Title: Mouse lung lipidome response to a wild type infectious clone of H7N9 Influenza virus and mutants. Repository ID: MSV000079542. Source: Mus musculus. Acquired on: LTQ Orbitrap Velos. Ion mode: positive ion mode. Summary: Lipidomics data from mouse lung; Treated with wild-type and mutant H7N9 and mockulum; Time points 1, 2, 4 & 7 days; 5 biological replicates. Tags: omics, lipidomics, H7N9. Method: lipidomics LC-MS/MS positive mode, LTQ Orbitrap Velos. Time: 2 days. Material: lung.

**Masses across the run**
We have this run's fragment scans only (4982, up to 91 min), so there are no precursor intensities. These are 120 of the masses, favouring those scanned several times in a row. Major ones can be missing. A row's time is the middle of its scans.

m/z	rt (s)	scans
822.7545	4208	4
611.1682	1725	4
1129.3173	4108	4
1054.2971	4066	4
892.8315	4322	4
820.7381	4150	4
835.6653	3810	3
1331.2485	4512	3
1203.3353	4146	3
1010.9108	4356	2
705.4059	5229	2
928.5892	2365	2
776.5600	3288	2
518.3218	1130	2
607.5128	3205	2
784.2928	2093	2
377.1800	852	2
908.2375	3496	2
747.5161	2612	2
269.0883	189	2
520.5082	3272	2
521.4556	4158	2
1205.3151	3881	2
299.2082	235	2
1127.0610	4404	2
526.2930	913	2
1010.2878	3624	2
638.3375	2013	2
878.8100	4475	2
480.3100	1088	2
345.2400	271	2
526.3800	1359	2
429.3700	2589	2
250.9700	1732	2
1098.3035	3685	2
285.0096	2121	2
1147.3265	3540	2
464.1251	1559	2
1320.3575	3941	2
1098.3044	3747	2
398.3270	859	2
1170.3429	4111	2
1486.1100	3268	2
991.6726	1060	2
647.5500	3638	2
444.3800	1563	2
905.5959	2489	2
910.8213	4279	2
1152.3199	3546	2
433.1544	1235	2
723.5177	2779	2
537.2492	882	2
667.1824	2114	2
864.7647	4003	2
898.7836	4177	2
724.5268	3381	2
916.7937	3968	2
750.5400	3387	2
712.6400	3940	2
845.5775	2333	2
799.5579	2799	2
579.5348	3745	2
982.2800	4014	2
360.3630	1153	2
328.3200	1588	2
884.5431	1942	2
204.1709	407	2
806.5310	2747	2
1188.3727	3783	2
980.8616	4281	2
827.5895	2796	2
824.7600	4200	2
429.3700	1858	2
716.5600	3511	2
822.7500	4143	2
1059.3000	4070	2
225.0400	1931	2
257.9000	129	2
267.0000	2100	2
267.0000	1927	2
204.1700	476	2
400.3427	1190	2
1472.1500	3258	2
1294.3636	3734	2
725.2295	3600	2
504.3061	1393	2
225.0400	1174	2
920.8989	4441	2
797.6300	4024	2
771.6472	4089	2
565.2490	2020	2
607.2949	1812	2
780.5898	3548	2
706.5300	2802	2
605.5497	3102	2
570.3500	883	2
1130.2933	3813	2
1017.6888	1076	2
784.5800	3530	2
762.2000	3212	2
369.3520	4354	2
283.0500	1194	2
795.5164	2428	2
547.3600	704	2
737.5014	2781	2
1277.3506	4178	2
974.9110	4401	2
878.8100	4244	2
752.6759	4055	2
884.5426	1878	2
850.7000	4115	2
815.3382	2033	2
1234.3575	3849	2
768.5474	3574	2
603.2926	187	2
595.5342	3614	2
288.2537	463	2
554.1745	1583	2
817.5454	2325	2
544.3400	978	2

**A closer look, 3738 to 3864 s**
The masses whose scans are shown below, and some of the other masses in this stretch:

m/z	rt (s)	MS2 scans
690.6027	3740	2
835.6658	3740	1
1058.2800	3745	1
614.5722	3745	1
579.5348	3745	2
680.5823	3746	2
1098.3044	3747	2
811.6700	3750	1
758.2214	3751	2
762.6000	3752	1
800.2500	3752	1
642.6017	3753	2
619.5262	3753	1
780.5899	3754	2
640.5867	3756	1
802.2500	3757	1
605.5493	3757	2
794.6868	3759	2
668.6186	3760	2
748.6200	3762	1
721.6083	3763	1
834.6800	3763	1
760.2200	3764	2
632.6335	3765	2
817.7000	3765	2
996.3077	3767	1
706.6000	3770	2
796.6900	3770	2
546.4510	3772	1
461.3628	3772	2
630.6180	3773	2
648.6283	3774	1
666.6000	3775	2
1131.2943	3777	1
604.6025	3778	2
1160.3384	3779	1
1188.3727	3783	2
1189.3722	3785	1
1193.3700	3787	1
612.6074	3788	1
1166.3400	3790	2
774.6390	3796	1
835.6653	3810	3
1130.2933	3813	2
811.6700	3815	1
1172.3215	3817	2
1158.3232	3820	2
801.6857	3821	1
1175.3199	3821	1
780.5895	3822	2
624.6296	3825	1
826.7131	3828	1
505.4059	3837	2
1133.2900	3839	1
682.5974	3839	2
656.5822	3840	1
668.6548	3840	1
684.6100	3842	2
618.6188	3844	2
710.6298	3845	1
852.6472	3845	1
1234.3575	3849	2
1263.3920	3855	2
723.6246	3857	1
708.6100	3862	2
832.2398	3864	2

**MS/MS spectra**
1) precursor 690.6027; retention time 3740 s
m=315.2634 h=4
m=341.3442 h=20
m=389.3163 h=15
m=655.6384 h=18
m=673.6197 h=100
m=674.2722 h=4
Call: Likely inorganic or metal-containing ion. Estimated probability 0.80.

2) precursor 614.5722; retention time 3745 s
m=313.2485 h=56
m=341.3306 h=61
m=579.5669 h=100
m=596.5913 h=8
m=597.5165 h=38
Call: Ion formula C37H76NO5+; adduct and structure open. Some main peaks are unassigned, so the spectrum may be mixed.

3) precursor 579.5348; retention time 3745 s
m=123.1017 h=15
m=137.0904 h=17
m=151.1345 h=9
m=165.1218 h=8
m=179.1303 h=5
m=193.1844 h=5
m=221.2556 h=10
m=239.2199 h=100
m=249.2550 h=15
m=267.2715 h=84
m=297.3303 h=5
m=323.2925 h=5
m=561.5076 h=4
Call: Ion formula C37H71O4+; adduct and structure open. This scan alone may not settle the call.

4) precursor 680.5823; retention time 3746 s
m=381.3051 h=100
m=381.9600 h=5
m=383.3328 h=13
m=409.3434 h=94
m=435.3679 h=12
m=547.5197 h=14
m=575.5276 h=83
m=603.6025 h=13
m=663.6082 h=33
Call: Ion formula C41H78NO6+; adduct and structure open. This scan alone may not settle the call.

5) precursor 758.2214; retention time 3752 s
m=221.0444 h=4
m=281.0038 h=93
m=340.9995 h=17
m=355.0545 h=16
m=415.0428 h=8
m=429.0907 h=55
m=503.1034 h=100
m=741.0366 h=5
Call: Likely siloxane background ion. This scan alone may not settle the call. Estimated probability 0.93.

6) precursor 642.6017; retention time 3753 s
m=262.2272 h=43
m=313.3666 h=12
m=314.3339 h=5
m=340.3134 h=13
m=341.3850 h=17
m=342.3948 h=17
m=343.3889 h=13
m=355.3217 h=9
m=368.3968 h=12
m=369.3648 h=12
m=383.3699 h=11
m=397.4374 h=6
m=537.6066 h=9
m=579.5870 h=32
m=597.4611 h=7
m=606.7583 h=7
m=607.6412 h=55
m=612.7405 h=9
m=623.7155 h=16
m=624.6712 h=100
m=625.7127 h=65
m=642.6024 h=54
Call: Best ion formula, uncertain: C39H80NO5+. This scan alone may not settle the call. Some main peaks are unassigned, so the spectrum may be mixed.

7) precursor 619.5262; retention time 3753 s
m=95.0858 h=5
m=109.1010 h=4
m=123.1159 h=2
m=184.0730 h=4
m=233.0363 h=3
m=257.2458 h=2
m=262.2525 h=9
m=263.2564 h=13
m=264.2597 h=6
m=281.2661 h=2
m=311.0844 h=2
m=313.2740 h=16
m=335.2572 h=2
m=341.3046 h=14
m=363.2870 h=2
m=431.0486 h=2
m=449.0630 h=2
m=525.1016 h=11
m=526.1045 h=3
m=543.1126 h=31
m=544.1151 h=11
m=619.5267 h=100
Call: Ion formula C37H72NaO5+; adduct and structure open.

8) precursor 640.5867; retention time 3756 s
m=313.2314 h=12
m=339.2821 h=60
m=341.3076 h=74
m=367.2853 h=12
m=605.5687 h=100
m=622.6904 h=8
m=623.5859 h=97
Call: Best ion formula, uncertain: C39H78NO5+.

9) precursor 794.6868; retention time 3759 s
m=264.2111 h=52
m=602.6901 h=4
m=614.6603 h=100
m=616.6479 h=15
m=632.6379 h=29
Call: Tentatively the lipid HexCer 42:1;O2 (C48H93NO8, [M+H-H2O]+). Estimated probability 0.62.
Annotated peaks: 614.6603: C43H84N+ | 632.6379: C42H82NO2+

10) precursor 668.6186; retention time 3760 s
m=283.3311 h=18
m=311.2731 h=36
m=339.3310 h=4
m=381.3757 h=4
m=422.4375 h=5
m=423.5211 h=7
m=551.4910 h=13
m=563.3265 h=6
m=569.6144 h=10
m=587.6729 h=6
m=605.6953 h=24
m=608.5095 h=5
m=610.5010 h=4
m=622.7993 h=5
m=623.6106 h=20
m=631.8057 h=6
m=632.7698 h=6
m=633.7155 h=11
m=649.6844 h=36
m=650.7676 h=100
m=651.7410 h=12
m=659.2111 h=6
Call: Best ion formula, uncertain: C41H82NO5+. Some main peaks are unassigned, so the spectrum may be mixed.

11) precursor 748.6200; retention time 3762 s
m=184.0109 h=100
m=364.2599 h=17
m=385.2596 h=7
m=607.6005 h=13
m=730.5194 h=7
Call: Best ion formula, uncertain: C42H87NO7P+. This scan alone may not settle the call. Some main peaks are unassigned, so the spectrum may be mixed.

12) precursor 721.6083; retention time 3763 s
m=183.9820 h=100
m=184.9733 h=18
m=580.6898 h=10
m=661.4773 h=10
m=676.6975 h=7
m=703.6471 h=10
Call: Best ion formula, uncertain: C43H81N2O6+. This ion alone may not settle the call. Some main peaks are unassigned, so the spectrum may be mixed.

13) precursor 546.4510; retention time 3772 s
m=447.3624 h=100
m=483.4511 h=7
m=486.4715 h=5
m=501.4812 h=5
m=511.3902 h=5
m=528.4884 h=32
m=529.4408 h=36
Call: Best ion formula, uncertain: C34H60NO4+. Estimated probability 0.77.
Annotated peaks: 447.3624: C32H47O+

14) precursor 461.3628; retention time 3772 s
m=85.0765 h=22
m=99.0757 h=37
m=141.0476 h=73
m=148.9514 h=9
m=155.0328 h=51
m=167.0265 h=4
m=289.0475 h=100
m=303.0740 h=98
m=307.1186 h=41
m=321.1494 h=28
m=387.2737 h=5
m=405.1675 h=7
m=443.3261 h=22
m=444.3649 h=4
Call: Ion formula C29H49O4+; adduct and structure open. This scan alone may not settle the call. Some main peaks are unassigned, so the spectrum may be mixed.

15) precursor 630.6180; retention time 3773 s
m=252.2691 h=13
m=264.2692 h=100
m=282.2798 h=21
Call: C42H80NO2+; most likely C42H81NO3 as [M+H-H2O]+. No structure assigned. Estimated probability 1.00. Class: Sphingolipids.
Annotated peaks: 252.2691: C17H34N+ | 264.2692: C18H34N+ | 282.2798: C18H36NO+

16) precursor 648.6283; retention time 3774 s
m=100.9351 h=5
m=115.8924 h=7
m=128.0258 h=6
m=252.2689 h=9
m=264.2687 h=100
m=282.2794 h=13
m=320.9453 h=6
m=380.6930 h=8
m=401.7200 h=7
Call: [M+H]+ of Cer 18:1;O2/24:1, C42H81NO3 (rule-based lipid annotation).
Annotated peaks: 252.2689: C17H34N+ | 264.2687: C18H34N+ | 282.2794: C18H36NO+

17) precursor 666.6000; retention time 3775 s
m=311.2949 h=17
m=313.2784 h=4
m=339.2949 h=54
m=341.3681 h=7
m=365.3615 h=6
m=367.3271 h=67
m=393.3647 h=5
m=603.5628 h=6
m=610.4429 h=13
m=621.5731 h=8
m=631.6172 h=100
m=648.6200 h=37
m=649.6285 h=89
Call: Best ion formula, uncertain: C41H80NO5+. This scan alone may not settle the call. Some main peaks are unassigned, so the spectrum may be mixed.

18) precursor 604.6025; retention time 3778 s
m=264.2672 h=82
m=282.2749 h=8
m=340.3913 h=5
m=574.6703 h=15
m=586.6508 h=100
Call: The fragments point to ceramide: Cer 18:1;O2/22:0, C40H79NO3, [M+H-H2O]+.

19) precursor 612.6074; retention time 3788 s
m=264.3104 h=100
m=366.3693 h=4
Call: Best ion formula, uncertain: C42H78NO+. This ion alone may not settle the call. Some main peaks are unassigned, so the spectrum may be mixed.

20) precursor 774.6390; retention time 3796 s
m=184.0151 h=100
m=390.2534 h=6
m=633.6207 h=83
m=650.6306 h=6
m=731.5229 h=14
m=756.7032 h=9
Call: Tentatively the lipid PE O-39:1 (C44H88NO7P, [M+H]+). This scan alone may not settle the call. Estimated probability 0.64.
Annotated peaks: 184.0151: C7H7NO3P+ | 633.6207: C42H81O3+

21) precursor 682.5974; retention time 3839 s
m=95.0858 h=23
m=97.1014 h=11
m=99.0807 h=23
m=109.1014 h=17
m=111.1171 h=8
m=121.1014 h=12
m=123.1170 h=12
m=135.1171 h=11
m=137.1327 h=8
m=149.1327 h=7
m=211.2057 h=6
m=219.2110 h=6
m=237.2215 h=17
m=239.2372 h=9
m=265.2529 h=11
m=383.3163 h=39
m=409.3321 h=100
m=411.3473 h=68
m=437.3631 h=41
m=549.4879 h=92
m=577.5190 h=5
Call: Lipid: TG 38:1 (C41H76O6, [M+NH4]+).
Annotated peaks: 95.0858: C7H11+ | 97.1014: C7H13+ | 99.0807: C6H11O+ | 109.1014: C8H13+ | 111.1171: C8H15+ | 121.1014: C9H13+ | 123.1170: C9H15+ | 135.1171: C10H15+ | 137.1327: C10H17+ | 149.1327: C11H17+ | 211.2057: C14H27O+ | 219.2110: C16H27+ | 237.2215: C16H29O+ | 239.2372: C16H31O+ | 265.2529: C18H33O+ | 383.3163: C23H43O4+ | 409.3321: C25H45O4+ | 411.3473: C25H47O4+ | 437.3631: C27H49O4+ | 549.4879: C35H65O4+ | 577.5190: C37H69O4+

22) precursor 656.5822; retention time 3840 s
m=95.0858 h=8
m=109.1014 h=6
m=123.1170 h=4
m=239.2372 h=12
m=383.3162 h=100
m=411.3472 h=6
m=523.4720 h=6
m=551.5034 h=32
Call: triacylglycerol; TG 36:0; C39H74O6; [M+NH4]+. Only the total of carbons and double bonds is known.
Annotated peaks: 95.0858: C7H11+ | 109.1014: C8H13+ | 123.1170: C9H15+ | 239.2372: C16H31O+ | 383.3162: C23H43O4+ | 411.3472: C25H47O4+ | 523.4720: C33H63O4+ | 551.5034: C35H67O4+

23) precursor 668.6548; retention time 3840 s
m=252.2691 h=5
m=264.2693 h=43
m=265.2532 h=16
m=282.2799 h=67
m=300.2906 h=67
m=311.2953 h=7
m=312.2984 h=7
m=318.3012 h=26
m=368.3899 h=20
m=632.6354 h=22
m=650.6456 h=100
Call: C42H86NO4+; most likely C42H85NO4 as [M+H]+. No structure assigned. Estimated probability 1.00. Class: Sphingolipids.
Annotated peaks: 252.2691: C17H34N+ | 264.2693: C18H34N+ | 265.2532: C18H33O+ | 282.2799: C18H36NO+ | 300.2906: C18H38NO2+ | 311.2953: C20H39O2+ | 318.3012: C18H40NO3+ | 368.3899: C24H50NO+ | 632.6354: C42H82NO2+ (2 H2O lost) | 650.6456: C42H84NO3+ (H2O lost)

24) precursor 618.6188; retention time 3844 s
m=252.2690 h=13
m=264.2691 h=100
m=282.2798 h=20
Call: Cer 18:1;O2/23:0, C41H81NO3, [M+H-H2O]+; ceramide by its class-specific fragments.
Annotated peaks: 252.2690: C17H34N+ | 264.2691: C18H34N+ | 282.2798: C18H36NO+

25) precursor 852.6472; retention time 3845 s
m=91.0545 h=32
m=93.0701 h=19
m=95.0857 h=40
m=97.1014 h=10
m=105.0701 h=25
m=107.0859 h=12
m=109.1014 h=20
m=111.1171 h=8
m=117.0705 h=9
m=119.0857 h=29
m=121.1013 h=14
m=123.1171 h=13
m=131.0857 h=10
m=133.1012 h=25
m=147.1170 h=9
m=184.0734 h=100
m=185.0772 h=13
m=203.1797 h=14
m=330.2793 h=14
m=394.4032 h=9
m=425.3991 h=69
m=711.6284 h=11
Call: Ion formula C49H91NO8P+; adduct and structure open. Estimated probability 0.99. Class: Glycerophospholipids.
Annotated peaks: 91.0545: C7H7+ | 93.0701: C7H9+ | 95.0857: C7H11+ | 97.1014: C7H13+ | 105.0701: C8H9+ | 107.0859: C8H11+ | 109.1014: C8H13+ | 111.1171: C8H15+ | 117.0705: C9H9+ | 119.0857: C9H11+ | 121.1013: C9H13+ | 123.1171: C9H15+ | 131.0857: C10H11+ | 133.1012: C10H13+ | 147.1170: C11H15+ | 184.0734: C5H15NO4P+ | 203.1797: C15H23+ | 330.2793: C22H36NO+ | 394.4032: C26H52NO+ | 425.3991: C27H53O3+ | 711.6284: C47H83O4+

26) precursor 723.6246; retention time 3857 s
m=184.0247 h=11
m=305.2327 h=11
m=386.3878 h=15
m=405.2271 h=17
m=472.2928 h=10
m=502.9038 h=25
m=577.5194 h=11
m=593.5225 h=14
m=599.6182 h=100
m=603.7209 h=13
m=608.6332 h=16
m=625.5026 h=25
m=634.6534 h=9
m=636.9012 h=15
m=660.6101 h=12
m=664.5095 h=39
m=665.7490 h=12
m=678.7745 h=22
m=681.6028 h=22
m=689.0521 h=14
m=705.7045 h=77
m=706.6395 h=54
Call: Best ion formula, uncertain: C43H83N2O6+. This ion alone may not settle the call.

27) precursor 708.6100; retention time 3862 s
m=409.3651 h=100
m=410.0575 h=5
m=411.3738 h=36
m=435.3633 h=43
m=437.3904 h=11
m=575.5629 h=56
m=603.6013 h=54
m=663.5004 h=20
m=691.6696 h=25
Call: Ion formula C43H82NO6+; adduct and structure open. This scan alone may not settle the call.

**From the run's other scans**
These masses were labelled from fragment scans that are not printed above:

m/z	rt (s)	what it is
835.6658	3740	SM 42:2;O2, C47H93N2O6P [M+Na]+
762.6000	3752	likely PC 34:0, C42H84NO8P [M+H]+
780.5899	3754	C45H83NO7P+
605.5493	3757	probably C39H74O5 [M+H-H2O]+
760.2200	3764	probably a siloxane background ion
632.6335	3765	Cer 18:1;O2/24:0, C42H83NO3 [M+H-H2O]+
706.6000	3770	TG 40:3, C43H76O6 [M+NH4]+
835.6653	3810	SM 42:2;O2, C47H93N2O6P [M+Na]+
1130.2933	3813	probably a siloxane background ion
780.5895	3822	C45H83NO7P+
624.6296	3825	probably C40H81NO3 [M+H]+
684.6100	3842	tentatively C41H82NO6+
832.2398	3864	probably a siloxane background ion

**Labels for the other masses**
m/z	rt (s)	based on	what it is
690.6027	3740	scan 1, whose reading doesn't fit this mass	no label
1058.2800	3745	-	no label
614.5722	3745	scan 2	probably C37H76NO5+ (the spectrum may be mixed)
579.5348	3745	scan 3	probably C37H71O4+
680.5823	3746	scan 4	probably C41H78NO6+
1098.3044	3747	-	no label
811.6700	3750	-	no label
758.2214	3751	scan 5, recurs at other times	probably a siloxane background ion (perhaps background, or a peak's tail)
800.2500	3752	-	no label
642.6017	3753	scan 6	tentatively C39H80NO5+ (the spectrum may be mixed)
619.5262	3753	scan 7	probably C37H72NaO5+
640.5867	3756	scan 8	tentatively C39H78NO5+
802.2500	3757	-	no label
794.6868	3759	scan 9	tentatively HexCer 42:1;O2, C48H93NO8 [M+H-H2O]+
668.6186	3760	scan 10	tentatively C41H82NO5+ (the spectrum may be mixed)
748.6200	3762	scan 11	tentatively C42H87NO7P+ (the spectrum may be mixed)
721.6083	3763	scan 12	tentatively C43H81N2O6+ (the spectrum may be mixed)
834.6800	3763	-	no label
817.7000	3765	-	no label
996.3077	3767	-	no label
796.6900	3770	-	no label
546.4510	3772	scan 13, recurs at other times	tentatively C34H60NO4+ (perhaps background, or a peak's tail)
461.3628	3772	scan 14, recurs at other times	probably C29H49O4+ (the spectrum may be mixed) (perhaps background, or a peak's tail)
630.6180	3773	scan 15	probably C42H81NO3 [M+H-H2O]+
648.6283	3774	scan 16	Cer 18:1;O2/24:1, C42H81NO3 [M+H]+
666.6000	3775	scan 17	tentatively C41H80NO5+ (the spectrum may be mixed)
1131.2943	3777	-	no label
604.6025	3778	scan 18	Cer 18:1;O2/22:0, C40H79NO3 [M+H-H2O]+
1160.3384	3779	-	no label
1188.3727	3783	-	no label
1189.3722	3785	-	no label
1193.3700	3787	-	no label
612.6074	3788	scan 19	tentatively C42H78NO+ (the spectrum may be mixed)
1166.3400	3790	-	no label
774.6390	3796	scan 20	tentatively PE O-39:1, C44H88NO7P [M+H]+
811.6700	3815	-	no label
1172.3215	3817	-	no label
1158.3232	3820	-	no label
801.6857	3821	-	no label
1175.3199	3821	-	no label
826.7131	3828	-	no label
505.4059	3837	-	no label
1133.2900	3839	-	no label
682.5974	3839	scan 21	TG 38:1, C41H76O6 [M+NH4]+
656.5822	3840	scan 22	TG 36:0, C39H74O6 [M+NH4]+
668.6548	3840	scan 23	probably C42H85NO4 [M+H]+
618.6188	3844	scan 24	Cer 18:1;O2/23:0, C41H81NO3 [M+H-H2O]+
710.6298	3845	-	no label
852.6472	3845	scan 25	C49H91NO8P+
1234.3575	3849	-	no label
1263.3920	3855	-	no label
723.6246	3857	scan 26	tentatively C43H83N2O6+
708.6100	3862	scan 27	probably C43H82NO6+